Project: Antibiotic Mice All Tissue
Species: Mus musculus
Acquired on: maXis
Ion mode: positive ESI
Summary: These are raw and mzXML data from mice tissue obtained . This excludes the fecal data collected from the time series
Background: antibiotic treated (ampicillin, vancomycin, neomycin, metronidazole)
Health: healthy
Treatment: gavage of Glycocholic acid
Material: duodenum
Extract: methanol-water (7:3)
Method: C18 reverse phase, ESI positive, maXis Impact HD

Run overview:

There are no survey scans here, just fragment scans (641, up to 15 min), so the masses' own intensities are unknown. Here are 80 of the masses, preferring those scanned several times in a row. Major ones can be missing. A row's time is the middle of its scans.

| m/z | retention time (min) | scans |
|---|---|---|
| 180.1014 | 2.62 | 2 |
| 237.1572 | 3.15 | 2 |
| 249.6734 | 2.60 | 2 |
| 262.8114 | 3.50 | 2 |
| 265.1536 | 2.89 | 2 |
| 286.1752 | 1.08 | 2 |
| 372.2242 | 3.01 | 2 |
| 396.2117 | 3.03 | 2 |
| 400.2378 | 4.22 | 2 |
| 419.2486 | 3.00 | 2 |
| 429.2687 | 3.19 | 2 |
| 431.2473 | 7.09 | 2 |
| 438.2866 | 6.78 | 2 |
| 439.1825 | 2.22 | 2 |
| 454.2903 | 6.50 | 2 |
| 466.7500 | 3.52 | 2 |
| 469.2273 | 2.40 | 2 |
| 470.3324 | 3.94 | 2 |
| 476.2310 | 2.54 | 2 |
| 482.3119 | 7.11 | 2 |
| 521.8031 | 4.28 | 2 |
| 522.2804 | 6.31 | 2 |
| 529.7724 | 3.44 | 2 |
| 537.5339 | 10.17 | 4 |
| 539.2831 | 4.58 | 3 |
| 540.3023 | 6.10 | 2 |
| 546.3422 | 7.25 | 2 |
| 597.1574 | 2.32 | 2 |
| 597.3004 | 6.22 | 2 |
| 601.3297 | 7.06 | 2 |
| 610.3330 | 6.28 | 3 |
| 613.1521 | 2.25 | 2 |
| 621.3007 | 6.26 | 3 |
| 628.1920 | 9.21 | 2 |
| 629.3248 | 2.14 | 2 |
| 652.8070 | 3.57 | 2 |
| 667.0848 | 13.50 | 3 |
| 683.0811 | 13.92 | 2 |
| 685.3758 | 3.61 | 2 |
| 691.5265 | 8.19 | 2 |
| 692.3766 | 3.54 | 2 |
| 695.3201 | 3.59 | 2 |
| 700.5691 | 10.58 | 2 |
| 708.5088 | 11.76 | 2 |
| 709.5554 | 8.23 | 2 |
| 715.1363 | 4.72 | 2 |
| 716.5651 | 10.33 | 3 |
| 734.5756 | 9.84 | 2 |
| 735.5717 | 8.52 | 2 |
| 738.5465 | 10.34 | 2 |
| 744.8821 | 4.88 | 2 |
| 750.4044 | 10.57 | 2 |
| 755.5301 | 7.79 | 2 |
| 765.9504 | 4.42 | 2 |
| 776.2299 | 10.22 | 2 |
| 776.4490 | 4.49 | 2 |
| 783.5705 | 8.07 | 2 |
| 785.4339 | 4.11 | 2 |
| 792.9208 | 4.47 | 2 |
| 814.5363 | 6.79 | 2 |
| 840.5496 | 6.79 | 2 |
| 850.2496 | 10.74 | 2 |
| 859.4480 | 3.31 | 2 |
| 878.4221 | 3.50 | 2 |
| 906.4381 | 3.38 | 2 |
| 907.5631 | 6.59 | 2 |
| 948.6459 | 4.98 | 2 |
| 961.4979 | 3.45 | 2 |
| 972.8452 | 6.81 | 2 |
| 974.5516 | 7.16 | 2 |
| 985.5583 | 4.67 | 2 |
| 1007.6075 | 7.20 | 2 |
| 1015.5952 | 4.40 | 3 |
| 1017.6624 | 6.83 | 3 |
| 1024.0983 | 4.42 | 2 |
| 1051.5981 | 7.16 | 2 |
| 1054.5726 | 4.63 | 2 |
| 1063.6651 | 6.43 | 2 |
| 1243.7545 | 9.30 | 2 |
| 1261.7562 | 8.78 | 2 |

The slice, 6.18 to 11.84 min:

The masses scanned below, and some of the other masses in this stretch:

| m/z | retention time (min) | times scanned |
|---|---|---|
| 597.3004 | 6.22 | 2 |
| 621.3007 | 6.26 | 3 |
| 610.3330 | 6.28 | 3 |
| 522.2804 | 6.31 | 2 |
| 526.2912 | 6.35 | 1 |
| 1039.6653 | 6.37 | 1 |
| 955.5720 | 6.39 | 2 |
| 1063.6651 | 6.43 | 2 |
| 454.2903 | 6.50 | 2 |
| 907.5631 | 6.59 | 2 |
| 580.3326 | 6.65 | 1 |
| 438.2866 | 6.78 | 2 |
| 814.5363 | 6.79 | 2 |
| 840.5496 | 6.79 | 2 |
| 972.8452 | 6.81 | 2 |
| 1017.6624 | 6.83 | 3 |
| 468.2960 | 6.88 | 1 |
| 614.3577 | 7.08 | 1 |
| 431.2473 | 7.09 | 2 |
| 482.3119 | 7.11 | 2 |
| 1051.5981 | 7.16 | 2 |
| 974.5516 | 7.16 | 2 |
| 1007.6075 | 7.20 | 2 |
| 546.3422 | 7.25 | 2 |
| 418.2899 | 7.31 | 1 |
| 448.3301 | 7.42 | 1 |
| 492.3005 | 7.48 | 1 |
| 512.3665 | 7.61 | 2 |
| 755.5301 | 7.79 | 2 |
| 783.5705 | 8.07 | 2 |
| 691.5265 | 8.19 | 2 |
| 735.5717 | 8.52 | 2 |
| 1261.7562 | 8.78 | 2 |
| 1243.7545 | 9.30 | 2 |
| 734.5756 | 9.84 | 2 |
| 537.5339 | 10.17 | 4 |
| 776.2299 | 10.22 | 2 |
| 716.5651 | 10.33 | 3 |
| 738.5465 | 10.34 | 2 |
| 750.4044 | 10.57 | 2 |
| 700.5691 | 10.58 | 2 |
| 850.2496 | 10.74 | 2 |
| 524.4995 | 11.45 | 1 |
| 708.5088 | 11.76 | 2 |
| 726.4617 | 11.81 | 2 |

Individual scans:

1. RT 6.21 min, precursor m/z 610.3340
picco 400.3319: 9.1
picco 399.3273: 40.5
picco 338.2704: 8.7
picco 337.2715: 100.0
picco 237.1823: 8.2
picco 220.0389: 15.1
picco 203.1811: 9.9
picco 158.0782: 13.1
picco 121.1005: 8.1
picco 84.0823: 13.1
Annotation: Fragments with one fitting formula: 121.1005 C9H13+. No formula scored well. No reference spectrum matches.

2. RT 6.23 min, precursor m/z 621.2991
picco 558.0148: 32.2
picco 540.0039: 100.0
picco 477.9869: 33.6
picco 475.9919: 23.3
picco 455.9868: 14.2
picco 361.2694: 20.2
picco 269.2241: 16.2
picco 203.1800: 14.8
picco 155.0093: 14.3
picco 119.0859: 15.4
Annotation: Ion formula C29H50O12P+; adduct and structure open. Much of the strong signal is not assigned to this ion.

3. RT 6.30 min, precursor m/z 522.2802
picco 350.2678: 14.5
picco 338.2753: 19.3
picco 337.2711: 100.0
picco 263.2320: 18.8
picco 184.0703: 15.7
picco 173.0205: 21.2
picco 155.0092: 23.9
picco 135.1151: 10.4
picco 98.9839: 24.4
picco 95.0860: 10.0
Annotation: Likely the lipid LPS 18:2 (C24H44NO9P, [M+H]+).
Assigned peaks: 350.2678 C21H36NO3+ | 337.2711 C21H37O3+ | 173.0205 C3H10O6P+ | 155.0092 C3H8O5P+ | 135.1151 C10H15+ | 98.9839 H4O4P+ | 95.0860 C7H11+

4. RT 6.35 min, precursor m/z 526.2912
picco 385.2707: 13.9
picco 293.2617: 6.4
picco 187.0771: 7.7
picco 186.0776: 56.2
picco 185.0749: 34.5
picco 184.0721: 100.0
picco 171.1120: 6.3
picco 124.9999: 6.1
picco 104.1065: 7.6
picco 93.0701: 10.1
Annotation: Ion formula C27H45NO7P+; adduct and structure open. Class: Glycerophospholipids. A better scan would help confirm this.
Assigned peaks: 184.0721 C5H15NO4P+ | 124.9999 C2H6O4P+ | 104.1065 C5H14NO+ | 93.0701 C7H9+

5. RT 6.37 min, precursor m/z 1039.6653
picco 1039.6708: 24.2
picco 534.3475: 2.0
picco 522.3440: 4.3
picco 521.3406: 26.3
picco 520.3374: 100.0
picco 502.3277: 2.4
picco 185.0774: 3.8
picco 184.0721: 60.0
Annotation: Tentative composition C52H101N2O14P2+. A better scan would help confirm this. Much of the strong signal is not assigned to this ion.

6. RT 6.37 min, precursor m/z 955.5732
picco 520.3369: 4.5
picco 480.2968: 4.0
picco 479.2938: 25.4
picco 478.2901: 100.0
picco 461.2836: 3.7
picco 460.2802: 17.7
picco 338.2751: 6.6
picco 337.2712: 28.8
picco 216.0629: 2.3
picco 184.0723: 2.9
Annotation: Tentative composition C46H89N2O14P2+.
Assigned peaks: 337.2712 C21H37O3+

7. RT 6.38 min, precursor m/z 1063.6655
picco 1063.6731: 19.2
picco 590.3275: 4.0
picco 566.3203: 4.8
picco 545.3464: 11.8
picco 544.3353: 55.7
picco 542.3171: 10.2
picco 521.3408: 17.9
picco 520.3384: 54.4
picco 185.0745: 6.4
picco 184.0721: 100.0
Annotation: Tentative composition C52H100N2NaO14P2+. What was isolated is the M+2 isotope of that ion.

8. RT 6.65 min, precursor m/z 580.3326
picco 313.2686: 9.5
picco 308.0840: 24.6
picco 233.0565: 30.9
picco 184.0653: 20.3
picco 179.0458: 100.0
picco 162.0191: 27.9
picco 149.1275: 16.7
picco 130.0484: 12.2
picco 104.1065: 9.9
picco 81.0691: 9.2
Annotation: Fragments with one fitting formula: 104.1065 C5H14NO+. No formula scored well. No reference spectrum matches.

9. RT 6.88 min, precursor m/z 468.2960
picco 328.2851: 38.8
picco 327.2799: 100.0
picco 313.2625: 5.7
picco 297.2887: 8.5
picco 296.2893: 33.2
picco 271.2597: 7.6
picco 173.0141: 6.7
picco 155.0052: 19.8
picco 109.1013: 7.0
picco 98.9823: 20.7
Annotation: Losses from the precursor: C2H8NO4P to 327.2799. Fragments with one fitting formula: 109.1013 C8H13+. No formula scored well. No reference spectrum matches.

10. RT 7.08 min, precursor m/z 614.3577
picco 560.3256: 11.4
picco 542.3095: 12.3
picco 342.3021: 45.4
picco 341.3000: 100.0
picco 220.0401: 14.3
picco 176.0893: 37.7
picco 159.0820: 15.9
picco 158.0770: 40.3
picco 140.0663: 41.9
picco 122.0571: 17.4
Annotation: Losses from the precursor: 3 H2O to 560.3256. No formula scored well. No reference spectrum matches.

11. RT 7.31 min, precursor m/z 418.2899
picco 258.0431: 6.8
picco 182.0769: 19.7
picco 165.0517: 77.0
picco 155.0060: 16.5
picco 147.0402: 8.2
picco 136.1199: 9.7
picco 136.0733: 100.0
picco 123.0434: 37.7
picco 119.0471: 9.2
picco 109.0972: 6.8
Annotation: Tentative composition C25H40NO4+. A better scan would help confirm this.
Assigned peaks: 123.0434 C7H7O2+

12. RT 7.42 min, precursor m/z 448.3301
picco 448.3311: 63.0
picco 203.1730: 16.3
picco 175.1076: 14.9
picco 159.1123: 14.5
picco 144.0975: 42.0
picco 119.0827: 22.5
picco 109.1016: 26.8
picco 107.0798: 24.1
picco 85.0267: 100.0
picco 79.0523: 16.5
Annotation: Fragments with one fitting formula: 109.1016 C8H13+, 107.0798 C3H11N2O2+. No formula scored well. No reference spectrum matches.

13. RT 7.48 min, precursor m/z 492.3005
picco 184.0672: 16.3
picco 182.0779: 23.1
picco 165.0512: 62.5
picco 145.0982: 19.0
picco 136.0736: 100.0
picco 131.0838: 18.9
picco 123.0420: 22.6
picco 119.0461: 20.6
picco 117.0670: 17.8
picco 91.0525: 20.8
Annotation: No formula scored well. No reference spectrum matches.

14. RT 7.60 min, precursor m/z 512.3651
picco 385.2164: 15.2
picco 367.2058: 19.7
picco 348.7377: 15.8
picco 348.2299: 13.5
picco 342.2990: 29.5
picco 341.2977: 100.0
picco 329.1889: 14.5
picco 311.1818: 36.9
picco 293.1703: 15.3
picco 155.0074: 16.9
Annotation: Tentative composition C25H55NO7P+. A better scan would help confirm this. Much of the strong signal is not assigned to this ion.

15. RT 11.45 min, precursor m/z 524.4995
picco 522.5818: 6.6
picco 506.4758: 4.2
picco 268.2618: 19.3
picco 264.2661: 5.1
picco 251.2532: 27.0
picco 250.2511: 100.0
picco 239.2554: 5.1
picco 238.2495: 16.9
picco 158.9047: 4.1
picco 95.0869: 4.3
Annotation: Candidate ion formulas, none certain: C33H66NO3+ 0.44. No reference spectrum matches.

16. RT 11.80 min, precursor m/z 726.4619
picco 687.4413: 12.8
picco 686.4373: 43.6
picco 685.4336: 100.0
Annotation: Candidate ion formulas, none certain: C35H68NO14+ 0.10. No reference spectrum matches.

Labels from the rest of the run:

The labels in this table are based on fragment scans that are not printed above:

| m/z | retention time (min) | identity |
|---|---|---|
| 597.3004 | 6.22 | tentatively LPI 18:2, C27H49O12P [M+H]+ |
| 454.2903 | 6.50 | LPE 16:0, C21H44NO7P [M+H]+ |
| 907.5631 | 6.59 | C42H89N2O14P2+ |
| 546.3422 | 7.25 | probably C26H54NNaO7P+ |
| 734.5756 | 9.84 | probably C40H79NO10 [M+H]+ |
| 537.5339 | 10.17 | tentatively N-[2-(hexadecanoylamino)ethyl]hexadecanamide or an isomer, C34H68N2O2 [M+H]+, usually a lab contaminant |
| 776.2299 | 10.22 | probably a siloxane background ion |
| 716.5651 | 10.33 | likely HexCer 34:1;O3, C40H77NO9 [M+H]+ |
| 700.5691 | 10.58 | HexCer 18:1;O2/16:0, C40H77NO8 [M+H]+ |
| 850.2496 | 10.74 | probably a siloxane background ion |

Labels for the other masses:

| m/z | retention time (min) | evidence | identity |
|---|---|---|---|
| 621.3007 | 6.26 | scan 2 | probably C29H50O12P+ (the spectrum may be mixed) |
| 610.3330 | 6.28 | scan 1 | no label |
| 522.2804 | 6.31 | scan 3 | likely LPS 18:2, C24H44NO9P [M+H]+ |
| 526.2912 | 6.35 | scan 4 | probably C27H45NO7P+ |
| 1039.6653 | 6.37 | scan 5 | tentatively C52H101N2O14P2+ (the spectrum may be mixed) |
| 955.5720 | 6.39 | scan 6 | tentatively C46H89N2O14P2+ |
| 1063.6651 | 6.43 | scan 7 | perhaps an isotope peak of C52H100N2NaO14P2+ |
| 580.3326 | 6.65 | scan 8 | no label |
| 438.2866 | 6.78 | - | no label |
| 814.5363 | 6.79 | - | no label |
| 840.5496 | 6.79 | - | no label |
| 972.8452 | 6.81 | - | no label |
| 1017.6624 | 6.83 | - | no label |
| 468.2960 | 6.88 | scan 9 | no label |
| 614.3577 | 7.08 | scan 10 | no label |
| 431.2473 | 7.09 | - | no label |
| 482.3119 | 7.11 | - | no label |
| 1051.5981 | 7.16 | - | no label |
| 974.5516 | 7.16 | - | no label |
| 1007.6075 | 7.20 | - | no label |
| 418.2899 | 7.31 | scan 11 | tentatively C25H40NO4+ |
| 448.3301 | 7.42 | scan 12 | no label |
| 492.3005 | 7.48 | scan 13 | no label |
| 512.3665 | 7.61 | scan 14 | tentatively C25H55NO7P+ (the spectrum may be mixed) |
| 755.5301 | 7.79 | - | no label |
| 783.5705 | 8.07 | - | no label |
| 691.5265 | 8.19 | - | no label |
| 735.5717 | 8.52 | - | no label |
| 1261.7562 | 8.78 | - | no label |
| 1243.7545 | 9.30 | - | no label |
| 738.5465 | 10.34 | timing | probably [M+Na]+ of the molecule that gives 716.5651 (likely HexCer 34:1;O3) |
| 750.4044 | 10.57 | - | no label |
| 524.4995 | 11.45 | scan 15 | no label |
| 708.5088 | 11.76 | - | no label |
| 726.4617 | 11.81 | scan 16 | no label |

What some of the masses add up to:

- At 10.33 min, 2 masses probably come from one molecule, likely HexCer 34:1;O3 (C40H77NO9): 716.5651 [M+H]+ and 738.5465 [M+Na]+.